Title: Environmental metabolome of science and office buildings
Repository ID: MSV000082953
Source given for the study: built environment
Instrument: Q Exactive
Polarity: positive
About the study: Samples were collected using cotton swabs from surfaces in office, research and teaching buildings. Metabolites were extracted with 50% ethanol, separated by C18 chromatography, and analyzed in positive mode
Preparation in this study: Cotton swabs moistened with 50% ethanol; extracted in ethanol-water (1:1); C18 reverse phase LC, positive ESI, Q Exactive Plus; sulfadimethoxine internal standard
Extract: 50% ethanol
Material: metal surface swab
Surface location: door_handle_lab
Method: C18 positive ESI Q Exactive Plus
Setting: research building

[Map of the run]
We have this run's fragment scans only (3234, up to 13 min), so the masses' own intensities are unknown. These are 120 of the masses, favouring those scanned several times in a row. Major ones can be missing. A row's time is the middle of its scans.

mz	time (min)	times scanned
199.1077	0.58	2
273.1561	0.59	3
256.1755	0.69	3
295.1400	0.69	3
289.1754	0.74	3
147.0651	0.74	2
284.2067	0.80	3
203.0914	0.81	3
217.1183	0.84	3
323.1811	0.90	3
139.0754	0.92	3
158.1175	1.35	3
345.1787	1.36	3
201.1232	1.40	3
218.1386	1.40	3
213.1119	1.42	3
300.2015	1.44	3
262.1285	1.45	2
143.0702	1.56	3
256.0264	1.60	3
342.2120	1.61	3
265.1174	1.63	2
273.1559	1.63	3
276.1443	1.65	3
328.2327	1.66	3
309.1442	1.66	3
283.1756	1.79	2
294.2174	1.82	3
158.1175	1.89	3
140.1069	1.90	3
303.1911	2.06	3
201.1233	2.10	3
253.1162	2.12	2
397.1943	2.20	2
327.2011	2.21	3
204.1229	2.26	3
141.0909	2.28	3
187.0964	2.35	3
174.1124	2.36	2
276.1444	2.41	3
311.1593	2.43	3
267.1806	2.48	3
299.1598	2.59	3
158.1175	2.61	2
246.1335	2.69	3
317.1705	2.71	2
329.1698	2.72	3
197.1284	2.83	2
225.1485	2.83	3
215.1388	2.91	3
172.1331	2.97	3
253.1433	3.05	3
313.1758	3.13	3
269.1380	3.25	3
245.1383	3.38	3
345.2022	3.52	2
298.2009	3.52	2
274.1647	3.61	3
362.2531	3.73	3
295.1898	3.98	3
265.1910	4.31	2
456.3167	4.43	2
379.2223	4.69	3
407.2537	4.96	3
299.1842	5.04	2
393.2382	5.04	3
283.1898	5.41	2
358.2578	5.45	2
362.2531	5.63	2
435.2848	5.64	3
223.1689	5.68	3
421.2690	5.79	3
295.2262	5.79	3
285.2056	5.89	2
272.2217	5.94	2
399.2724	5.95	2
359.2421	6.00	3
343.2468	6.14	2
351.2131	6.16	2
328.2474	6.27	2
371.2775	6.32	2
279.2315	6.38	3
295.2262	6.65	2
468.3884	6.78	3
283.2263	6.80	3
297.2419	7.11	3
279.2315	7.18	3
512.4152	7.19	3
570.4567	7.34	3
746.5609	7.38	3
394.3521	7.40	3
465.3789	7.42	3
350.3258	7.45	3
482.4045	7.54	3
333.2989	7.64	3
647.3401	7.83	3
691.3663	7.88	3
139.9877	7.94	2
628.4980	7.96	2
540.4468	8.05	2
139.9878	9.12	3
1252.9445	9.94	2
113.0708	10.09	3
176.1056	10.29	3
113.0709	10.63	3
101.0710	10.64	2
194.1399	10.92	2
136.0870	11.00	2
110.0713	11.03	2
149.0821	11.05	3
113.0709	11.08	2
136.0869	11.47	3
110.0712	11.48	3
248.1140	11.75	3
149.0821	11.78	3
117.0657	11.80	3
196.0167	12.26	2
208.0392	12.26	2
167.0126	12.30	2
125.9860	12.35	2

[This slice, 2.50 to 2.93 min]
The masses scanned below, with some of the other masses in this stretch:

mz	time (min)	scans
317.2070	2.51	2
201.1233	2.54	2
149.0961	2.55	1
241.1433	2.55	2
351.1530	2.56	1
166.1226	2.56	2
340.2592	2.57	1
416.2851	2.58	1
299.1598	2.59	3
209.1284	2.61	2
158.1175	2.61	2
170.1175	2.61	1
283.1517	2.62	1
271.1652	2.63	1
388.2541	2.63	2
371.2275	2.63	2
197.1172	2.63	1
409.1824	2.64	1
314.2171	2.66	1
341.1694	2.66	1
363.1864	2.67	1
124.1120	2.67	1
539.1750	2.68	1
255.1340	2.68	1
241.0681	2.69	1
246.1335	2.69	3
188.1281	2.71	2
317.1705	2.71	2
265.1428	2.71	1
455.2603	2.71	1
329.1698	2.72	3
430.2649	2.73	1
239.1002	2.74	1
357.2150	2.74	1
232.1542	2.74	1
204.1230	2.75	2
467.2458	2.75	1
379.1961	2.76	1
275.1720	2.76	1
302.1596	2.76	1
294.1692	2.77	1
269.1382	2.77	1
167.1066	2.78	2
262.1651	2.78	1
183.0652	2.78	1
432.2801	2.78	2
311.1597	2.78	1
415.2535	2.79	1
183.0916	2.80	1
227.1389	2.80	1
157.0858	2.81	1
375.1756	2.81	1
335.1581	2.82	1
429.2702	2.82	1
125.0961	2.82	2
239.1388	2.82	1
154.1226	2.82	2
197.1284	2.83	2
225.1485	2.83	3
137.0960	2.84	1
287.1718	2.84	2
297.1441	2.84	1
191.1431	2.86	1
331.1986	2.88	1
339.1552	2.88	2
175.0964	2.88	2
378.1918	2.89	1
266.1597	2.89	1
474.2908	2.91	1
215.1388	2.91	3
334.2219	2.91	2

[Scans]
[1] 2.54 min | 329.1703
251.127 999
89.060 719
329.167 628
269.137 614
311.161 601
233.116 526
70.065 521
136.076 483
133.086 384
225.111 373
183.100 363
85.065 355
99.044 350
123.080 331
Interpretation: Mass differences fit H2O to 311.161. Fragments with one fitting formula: 136.076 C8H10NO+, 133.086 C6H13O3+, 123.080 C8H11O+, 99.044 C5H7O2+, 89.060 C4H9O2+, 85.065 C5H9O+, 70.065 C4H8N+. Possible markers: 136.076 (tyrosine immonium), 133.086 (polyethylene glycol unit), 89.060 (polyethylene glycol unit).

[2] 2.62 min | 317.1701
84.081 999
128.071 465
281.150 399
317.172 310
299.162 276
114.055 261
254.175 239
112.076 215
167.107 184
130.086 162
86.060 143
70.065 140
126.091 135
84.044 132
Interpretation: Likely formula C14H24N2O6 ([M+H]+, ion C14H25N2O6+). Estimated probability 0.79.
Fragment ions: 70.065 C4H8N+ | 84.044 C4H6NO+ | 84.081 C5H10N+ | 86.060 C4H8NO+ | 112.076 C6H10NO+ | 114.055 C5H8NO2+ | 126.091 C7H12NO+ | 128.071 C6H10NO2+ | 130.086 C6H12NO2+ | 167.107 C10H15O2+ | 281.150 C14H21N2O4+ (loss of 2 H2O) | 317.172 precursor

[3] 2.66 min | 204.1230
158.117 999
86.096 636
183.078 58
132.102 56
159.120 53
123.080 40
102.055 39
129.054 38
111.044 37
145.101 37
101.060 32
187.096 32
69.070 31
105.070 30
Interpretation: Composition C9H18NO4+; not identified further. Estimated probability 1.00.
Fragment ions: 86.096 C5H12N+ | 123.080 C8H11O+ | 132.102 C6H14NO2+ (loss of C3H4O2) | 158.117 C8H16NO2+ (loss of CH2O2)

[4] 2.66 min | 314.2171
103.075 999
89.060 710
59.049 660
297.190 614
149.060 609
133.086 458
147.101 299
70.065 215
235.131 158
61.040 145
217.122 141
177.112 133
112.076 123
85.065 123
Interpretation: Composition C13H32NO7+; not identified further. Estimated probability 1.00.
Fragment ions: 59.049 C3H7O+ | 85.065 C5H9O+ | 89.060 C4H9O2+ | 103.075 C5H11O2+ | 133.086 C6H13O3+ | 147.101 C7H15O3+ | 149.060 C9H9O2+ | 297.190 C13H29O7+ (loss of NH3)

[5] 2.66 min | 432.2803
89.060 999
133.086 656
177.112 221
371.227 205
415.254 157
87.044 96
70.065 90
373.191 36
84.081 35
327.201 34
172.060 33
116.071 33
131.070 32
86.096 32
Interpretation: Likely Nonaethylene glycol, OCCOCCOCCOCCOCCOCCOCCOCCOCCO (C18H38O10, [M+NH4]+). Estimated probability 0.85. Class: Organooxygen compounds.
Possible structures for C18H38O10 [M+NH4]+ (probability): Nonaethylene glycol, OCCOCCOCCOCCOCCOCCOCCOCCOCCO (0.85) | none of these (0.15)
Fragment ions: 87.044 C4H7O2+ | 89.060 C4H9O2+ from *CCOCCO | 133.086 C6H13O3+ from *CCOCCOCCO | 177.112 C8H17O4+ from *CCOCCOCCOCCO | 371.227 C16H35O9+ from *OCCOCCOCCOCCOCCOCCOCCOCCO | 415.254 C18H39O10+ (loss of NH3)

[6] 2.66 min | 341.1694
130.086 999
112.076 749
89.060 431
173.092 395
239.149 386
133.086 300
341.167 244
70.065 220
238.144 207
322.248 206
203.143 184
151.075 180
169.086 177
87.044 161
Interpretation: Ion formula probably C16H25N2O6+. Another ion of the same compound would help confirm this. Estimated probability 0.51.
Fragment ions: 70.065 C4H8N+ | 87.044 C4H7O2+ | 89.060 C4H9O2+ | 112.076 C6H10NO+ | 130.086 C6H12NO2+ | 133.086 C6H13O3+ | 151.075 C9H11O2+ | 169.086 C9H13O3+ | 173.092 C7H13N2O3+ | 203.143 C14H19O+ | 238.144 C13H20NO3+ | 341.167 precursor

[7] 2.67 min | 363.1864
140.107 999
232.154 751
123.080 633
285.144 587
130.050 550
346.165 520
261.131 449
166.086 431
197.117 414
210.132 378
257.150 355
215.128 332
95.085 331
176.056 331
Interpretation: Tentative formulas, best first: C14H27N4O7+, score 0.12. Fragments with one fitting formula: 140.107 C8H14NO+, 130.050 C5H8NO3+, 123.080 C8H11O+, 95.085 C7H11+.

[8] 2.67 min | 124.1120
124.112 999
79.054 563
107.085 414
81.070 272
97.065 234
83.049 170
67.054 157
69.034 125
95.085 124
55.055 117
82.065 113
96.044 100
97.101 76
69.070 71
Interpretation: Composition C8H14N+; not identified further. Estimated probability 0.99.
Fragment ions: 55.055 C4H7+ (loss of C4H7N) | 67.054 C5H7+ (loss of C3H7N) | 69.070 C5H9+ (loss of C3H5N) | 79.054 C6H7+ (loss of C2H7N) | 81.070 C6H9+ (loss of C2H5N) | 82.065 C5H8N+ (loss of C3H6) | 95.085 C7H11+ (loss of CH3N) | 97.101 C7H13+ (loss of HCN) | 107.085 C8H11+ (loss of NH3) | 124.112 precursor

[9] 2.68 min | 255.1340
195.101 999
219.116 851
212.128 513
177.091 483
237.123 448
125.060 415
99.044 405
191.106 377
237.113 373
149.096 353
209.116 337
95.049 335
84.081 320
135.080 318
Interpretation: Mass differences fit H2O to 237.123, HNCO to 212.128. Fragments with one fitting formula: 149.096 C10H13O+, 135.080 C9H11O+, 125.060 C7H9O2+, 99.044 C5H7O2+, 95.049 C6H7O+, 84.081 C5H10N+. Possible markers: 84.081 (lysine or pipecolate immonium).

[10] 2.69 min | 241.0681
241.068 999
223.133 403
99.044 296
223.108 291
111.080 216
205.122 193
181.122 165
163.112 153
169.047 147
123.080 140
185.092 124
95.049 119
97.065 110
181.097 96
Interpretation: Fragments with one fitting formula: 111.080 C7H11O+, 99.044 C5H7O2+, 97.065 C6H9O+, 95.049 C6H7O+.

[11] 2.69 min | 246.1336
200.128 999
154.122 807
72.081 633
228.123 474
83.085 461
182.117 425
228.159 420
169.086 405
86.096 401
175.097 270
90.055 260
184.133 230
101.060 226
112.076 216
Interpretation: Likely formula C11H19NO5 ([M+H]+, ion C11H20NO5+). Estimated probability 0.90.
Fragment ions: 72.081 C4H10N+ | 83.085 C6H11+ | 86.096 C5H12N+ | 90.055 C3H8NO2+ | 101.060 C5H9O2+ | 112.076 C6H10NO+ | 154.122 C9H16NO+ (loss of C2H4O4) | 169.086 C9H13O3+ (loss of C2H7NO2) | 175.097 C8H15O4+ (loss of C3H5NO) | 182.117 C10H16NO2+ (loss of CH2O2 + H2O) | 184.133 C10H18NO2+ (loss of CH2O3) | 200.128 C10H18NO3+ (loss of CH2O2) | 228.123 C11H18NO4+ (loss of H2O)

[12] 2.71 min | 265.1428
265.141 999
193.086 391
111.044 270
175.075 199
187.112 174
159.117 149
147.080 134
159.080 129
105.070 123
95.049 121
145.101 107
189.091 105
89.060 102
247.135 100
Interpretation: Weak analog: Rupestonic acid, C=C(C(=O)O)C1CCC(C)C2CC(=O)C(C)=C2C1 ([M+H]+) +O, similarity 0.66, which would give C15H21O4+. Tentative formulas, best first: C15H21O4+, score 0.90. Under C15H21O4+: fragment formulas: 193.086 C11H13O3+, 189.091 C12H13O2+, 187.112 C13H15O+, 175.075 C11H11O2+, 159.117 C12H15+, 159.080 C11H11O+, 147.080 C10H11O+, 145.101 C11H13+, 111.044 C6H7O2+, 105.070 C8H9+, 95.049 C6H7O+.

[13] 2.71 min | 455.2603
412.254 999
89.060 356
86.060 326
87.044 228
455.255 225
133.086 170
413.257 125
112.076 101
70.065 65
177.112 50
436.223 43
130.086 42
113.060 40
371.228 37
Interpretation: Mass differences fit HNCO to 412.254. Fragments with one fitting formula: 133.086 C6H13O3+, 112.076 C6H10NO+, 89.060 C4H9O2+, 87.044 C4H7O2+, 86.060 C4H8NO+, 70.065 C4H8N+. Possible markers: 133.086 (polyethylene glycol unit), 89.060 (polyethylene glycol unit).

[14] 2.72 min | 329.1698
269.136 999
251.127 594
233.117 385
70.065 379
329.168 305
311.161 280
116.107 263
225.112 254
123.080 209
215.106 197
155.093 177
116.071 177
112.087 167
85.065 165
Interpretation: Ion formula probably C15H25N2O6+. Estimated probability 0.77.
Fragment ions: 70.065 C4H8N+ | 85.065 C5H9O+ | 116.071 C5H10NO2+ | 116.107 C6H14NO+ | 123.080 C8H11O+ | 215.106 C14H15O2+ | 225.112 C12H17O4+ | 233.117 C14H17O3+ | 251.127 C14H19O4+ (loss of CH6N2O2) | 311.161 C15H23N2O5+ (loss of H2O) | 329.168 precursor

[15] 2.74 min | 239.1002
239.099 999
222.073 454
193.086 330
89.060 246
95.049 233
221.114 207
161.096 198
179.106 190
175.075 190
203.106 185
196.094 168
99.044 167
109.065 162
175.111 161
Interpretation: Mass differences fit NH3 to 222.073, HNCO to 196.094. Fragments with one fitting formula: 109.065 C7H9O+, 99.044 C5H7O2+, 95.049 C6H7O+, 89.060 C4H9O2+. Possible markers: 89.060 (polyethylene glycol unit).

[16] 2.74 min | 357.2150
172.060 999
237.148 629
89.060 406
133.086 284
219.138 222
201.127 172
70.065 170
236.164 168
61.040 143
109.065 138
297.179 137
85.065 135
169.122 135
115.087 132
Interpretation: Fragments with one fitting formula: 169.122 C10H17O2+, 133.086 C6H13O3+, 115.087 C5H11N2O+, 109.065 C7H9O+, 89.060 C4H9O2+, 85.065 C5H9O+, 70.065 C4H8N+. Possible markers: 133.086 (polyethylene glycol unit), 89.060 (polyethylene glycol unit), 70.065 (proline immonium).

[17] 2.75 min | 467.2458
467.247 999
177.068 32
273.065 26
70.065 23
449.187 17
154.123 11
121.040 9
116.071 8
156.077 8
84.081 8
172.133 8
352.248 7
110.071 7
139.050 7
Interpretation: Fragments with one fitting formula: 172.133 C9H18NO2+, 156.077 C6H10N3O2+, 154.123 C9H16NO+, 139.050 C6H7N2O2+, 116.071 C5H10NO2+, 110.071 C5H8N3+, 84.081 C5H10N+, 70.065 C4H8N+. Possible markers: 110.071 (histidine immonium), 84.081 (lysine or pipecolate immonium), 70.065 (proline immonium).

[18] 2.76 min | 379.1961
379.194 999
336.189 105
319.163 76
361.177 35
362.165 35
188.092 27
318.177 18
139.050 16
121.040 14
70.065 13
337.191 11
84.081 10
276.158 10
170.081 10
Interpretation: Fragments with one fitting formula: 170.081 C8H12NO3+, 139.050 C6H7N2O2+, 84.081 C5H10N+, 70.065 C4H8N+.

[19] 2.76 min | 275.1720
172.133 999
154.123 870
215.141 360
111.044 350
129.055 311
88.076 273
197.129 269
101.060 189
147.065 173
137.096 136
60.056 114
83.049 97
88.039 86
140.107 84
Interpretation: Fragments with one fitting formula: 172.133 C9H18NO2+, 154.123 C9H16NO+, 140.107 C8H14NO+, 137.096 C9H13O+, 111.044 C6H7O2+, 101.060 C5H9O2+, 88.076 C4H10NO+, 88.039 C3H6NO2+, 83.049 C5H7O+.

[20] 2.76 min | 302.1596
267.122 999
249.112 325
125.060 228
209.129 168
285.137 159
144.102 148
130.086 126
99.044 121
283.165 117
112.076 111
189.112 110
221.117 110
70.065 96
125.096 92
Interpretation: Composition C14H24NO6+; not identified further. Estimated probability 0.99.
Fragment ions: 99.044 C5H7O2+ | 125.060 C7H9O2+ | 125.096 C8H13O+ | 189.112 C9H17O4+ | 221.117 C13H17O3+ | 249.112 C14H17O4+ (loss of 2 H2O + NH3) | 267.122 C14H19O5+ (loss of H2O + NH3)

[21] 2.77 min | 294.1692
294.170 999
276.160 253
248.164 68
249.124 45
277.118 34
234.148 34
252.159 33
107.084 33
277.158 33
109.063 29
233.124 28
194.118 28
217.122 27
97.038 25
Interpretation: Ion formula probably C16H24NO4+. Estimated probability 0.90.
Fragment ions: 194.118 C11H16NO2+ | 217.122 C14H17O2+ (loss of C2H7NO2) | 234.148 C14H20NO2+ (loss of C2H4O2) | 248.164 C15H22NO2+ (loss of CH2O2) | 252.159 C14H22NO3+ (loss of C2H2O) | 276.160 C16H22NO3+ (loss of H2O) | 294.170 precursor

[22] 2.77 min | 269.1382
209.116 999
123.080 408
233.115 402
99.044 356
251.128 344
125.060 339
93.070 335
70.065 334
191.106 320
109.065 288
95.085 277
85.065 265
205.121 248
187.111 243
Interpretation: Mass differences fit H2O to 251.128, C2H4O2 to 209.116, CH2O2 + H2O to 205.121, C6H10O4 to 123.080. Fragments with one fitting formula: 125.060 C7H9O2+, 123.080 C8H11O+, 109.065 C7H9O+, 99.044 C5H7O2+, 95.085 C7H11+, 93.070 C7H9+, 85.065 C5H9O+, 70.065 C4H8N+. Possible markers: 70.065 (proline immonium).

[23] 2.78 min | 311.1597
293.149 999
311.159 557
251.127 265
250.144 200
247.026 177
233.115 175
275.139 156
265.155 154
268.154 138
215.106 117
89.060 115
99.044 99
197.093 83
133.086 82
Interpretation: Ion formula probably C15H23N2O5+. Estimated probability 0.86.
Fragment ions: 89.060 C4H9O2+ | 99.044 C5H7O2+ | 133.086 C6H13O3+ | 197.093 C9H13N2O3+ | 215.106 C14H15O2+ | 250.144 C14H20NO3+ (loss of CH3NO2) | 265.155 C14H21N2O3+ (loss of CH2O2) | 268.154 C14H22NO4+ (loss of HNCO) | 275.139 C15H19N2O3+ (loss of 2 H2O) | 293.149 C15H21N2O4+ (loss of H2O) | 311.159 precursor

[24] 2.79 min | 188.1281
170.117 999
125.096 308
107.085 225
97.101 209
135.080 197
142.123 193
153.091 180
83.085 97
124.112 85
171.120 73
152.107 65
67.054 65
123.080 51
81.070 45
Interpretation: Tentatively 9-amino-9-oxononanoic acid, NC(=O)CCCCCCCC(=O)O (C9H17NO3, [M+H]+). Estimated probability 0.52.
Possible structures for C9H17NO3 [M+H]+ (probability): 9-amino-9-oxononanoic acid, NC(=O)CCCCCCCC(=O)O (0.52) | 8-amino-7-oxononanoic acid, CC(N)C(=O)CCCCCC(=O)O (0.07) | 8-amino-2-methyl-8-oxooctanoic acid, CC(CCCCCC(N)=O)C(=O)O (0.05) | none of these (0.36)
Fragment ions: 67.054 C5H7+ | 81.070 C6H9+ | 83.085 C6H11+ | 97.101 C7H13+ (loss of C2H5NO3) | 107.085 C8H11+ | 123.080 C8H11O+ | 124.112 C8H14N+ (loss of CH2O2 + H2O) | 125.096 C8H13O+ (loss of CH5NO2) | 135.080 C9H11O+ (loss of 2 H2O + NH3) | 142.123 C8H16NO+ (loss of CH2O2) | 152.107 C9H14NO+ (loss of 2 H2O) | 153.091 C9H13O2+ (loss of H2O + NH3) | 170.117 C9H16NO2+ (loss of H2O)

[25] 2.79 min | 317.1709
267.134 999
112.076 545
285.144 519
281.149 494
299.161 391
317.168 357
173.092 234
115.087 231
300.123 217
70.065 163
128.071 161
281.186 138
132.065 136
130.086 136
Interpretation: Ion formula probably C14H25N2O6+. Estimated probability 0.79.
Fragment ions: 70.065 C4H8N+ | 112.076 C6H10NO+ | 115.087 C5H11N2O+ | 128.071 C6H10NO2+ | 130.086 C6H12NO2+ | 132.065 C5H10NO3+ | 173.092 C7H13N2O3+ | 267.134 C13H19N2O4+ | 281.149 C14H21N2O4+ (loss of 2 H2O) | 285.144 C13H21N2O5+ (loss of CH4O) | 299.161 C14H23N2O5+ (loss of H2O) | 317.168 precursor

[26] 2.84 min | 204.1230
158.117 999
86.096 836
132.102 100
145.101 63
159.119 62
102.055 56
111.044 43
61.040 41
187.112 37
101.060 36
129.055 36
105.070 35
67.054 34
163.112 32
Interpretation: Composition C9H18NO4+; not identified further. Estimated probability 1.00.
Fragment ions: 86.096 C5H12N+ | 102.055 C4H8NO2+ | 111.044 C6H7O2+ | 132.102 C6H14NO2+ (loss of C3H4O2) | 158.117 C8H16NO2+ (loss of CH2O2)

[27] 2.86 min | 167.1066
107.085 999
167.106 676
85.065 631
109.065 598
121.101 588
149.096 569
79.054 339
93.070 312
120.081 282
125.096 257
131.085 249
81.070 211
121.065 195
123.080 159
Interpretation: Mass differences fit H2O to 149.096, C2H2O to 125.096, CH2O2 to 121.101, C2H4O2 to 107.085. Fragments with one fitting formula: 149.096 C10H13O+, 125.096 C8H13O+, 123.080 C8H11O+, 121.101 C9H13+, 121.065 C8H9O+, 120.081 C8H10N+, 109.065 C7H9O+, 107.085 C8H11+, 93.070 C7H9+, 85.065 C5H9O+, 81.070 C6H9+, 79.054 C6H7+. Possible markers: 120.081 (phenylalanine immonium).

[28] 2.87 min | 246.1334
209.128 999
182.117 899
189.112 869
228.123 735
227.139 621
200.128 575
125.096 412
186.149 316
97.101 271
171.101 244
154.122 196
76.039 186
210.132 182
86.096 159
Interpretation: Likely formula C11H19NO5 ([M+H]+, ion C11H20NO5+). Estimated probability 0.98.
Possible structures for C11H19NO5 [M+H]+ (probability): 9-(carboxymethylamino)-9-oxononanoic acid, O=C(O)CCCCCCCC(=O)NCC(=O)O (in silico) (0.22) | none of these (0.78)
Fragment ions: 76.039 C2H6NO2+ | 86.096 C5H12N+ | 97.101 C7H13+ | 125.096 C8H13O+ | 154.122 C9H16NO+ (loss of C2H4O4) | 171.101 C9H15O3+ (loss of C2H5NO2) | 182.117 C10H16NO2+ (loss of CH2O2 + H2O) | 189.112 C9H17O4+ (loss of C2H3NO) | 200.128 C10H18NO3+ (loss of CH2O2) | 228.123 C11H18NO4+ (loss of H2O)

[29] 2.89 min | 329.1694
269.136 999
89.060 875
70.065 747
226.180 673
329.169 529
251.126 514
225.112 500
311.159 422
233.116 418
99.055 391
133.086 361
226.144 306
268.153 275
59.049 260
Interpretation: Ion formula probably C15H25N2O6+. A better scan would help confirm this. Estimated probability 0.69.
Fragment ions: 59.049 C3H7O+ | 70.065 C4H8N+ | 89.060 C4H9O2+ | 99.055 C4H7N2O+ | 133.086 C6H13O3+ | 225.112 C12H17O4+ | 226.144 C12H20NO3+ | 226.180 C13H24NO2+ | 233.116 C14H17O3+ | 268.153 C14H22NO4+ (loss of CH3NO2) | 311.159 C15H23N2O5+ (loss of H2O) | 329.169 precursor

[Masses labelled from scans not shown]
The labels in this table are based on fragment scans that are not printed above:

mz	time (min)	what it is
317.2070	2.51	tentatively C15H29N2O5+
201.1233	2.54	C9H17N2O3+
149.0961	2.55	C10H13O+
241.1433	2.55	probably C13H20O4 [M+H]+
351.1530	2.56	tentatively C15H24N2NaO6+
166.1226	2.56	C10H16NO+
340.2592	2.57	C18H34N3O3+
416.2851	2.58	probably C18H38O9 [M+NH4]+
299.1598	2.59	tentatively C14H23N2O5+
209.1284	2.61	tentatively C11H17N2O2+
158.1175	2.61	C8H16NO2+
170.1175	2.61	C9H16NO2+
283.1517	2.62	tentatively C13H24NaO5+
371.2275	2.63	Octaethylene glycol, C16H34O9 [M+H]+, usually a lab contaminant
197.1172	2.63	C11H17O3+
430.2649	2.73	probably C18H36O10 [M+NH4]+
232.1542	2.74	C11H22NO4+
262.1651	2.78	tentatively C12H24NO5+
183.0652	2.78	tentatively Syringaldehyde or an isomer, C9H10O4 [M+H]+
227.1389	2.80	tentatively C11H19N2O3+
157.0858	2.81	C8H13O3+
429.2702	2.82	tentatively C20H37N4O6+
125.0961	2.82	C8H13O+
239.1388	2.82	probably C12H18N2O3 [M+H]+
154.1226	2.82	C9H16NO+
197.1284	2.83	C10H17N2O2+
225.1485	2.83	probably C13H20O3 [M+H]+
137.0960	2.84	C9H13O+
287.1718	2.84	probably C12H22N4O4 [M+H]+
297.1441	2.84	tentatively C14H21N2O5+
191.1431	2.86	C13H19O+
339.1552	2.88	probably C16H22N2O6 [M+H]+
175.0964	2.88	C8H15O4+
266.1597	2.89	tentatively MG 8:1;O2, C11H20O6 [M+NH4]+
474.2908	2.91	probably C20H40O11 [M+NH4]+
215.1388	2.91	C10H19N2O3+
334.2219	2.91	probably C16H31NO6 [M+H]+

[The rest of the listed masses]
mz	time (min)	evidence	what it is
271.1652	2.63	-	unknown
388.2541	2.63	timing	probably [M+NH4]+ of the molecule that gives 371.2275 (Octaethylene glycol), usually a lab contaminant
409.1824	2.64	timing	probably [M+K]+ of the molecule that gives 371.2275 (Octaethylene glycol), usually a lab contaminant
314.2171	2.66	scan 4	C13H32NO7+
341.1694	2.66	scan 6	tentatively C16H25N2O6+
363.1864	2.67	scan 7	unknown
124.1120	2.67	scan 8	C8H14N+
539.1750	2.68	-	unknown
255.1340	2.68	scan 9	unknown
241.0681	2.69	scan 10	unknown
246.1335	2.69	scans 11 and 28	probably C11H19NO5 [M+H]+
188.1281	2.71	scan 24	tentatively 9-amino-9-oxononanoic acid, C9H17NO3 [M+H]+
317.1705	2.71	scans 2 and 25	probably C14H24N2O6 [M+H]+
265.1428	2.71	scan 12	unknown
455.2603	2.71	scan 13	unknown
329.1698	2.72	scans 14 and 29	tentatively C15H25N2O6+
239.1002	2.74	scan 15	unknown
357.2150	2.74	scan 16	unknown
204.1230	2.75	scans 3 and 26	C9H18NO4+
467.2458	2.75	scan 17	unknown
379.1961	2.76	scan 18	unknown
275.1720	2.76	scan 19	unknown
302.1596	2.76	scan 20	C14H24NO6+
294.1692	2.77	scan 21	tentatively C16H24NO4+
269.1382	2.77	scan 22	unknown
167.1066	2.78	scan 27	unknown
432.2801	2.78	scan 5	likely Nonaethylene glycol, C18H38O10 [M+NH4]+, usually a lab contaminant
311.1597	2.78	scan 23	tentatively C15H23N2O5+
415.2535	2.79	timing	probably [M+H]+ of the molecule that gives 432.2801 (likely Nonaethylene glycol), usually a lab contaminant
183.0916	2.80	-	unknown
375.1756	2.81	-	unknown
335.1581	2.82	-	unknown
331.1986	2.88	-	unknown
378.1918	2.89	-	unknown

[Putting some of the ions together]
- At 2.63 min, 3 masses probably come from one molecule, Octaethylene glycol (C16H34O9), usually a lab contaminant: 371.2275 [M+H]+, 388.2541 [M+NH4]+ and 409.1824 [M+K]+.
- At 2.78 min, 2 masses probably come from one molecule, likely Nonaethylene glycol (C18H38O10), usually a lab contaminant: 432.2801 [M+NH4]+ and 415.2535 [M+H]+.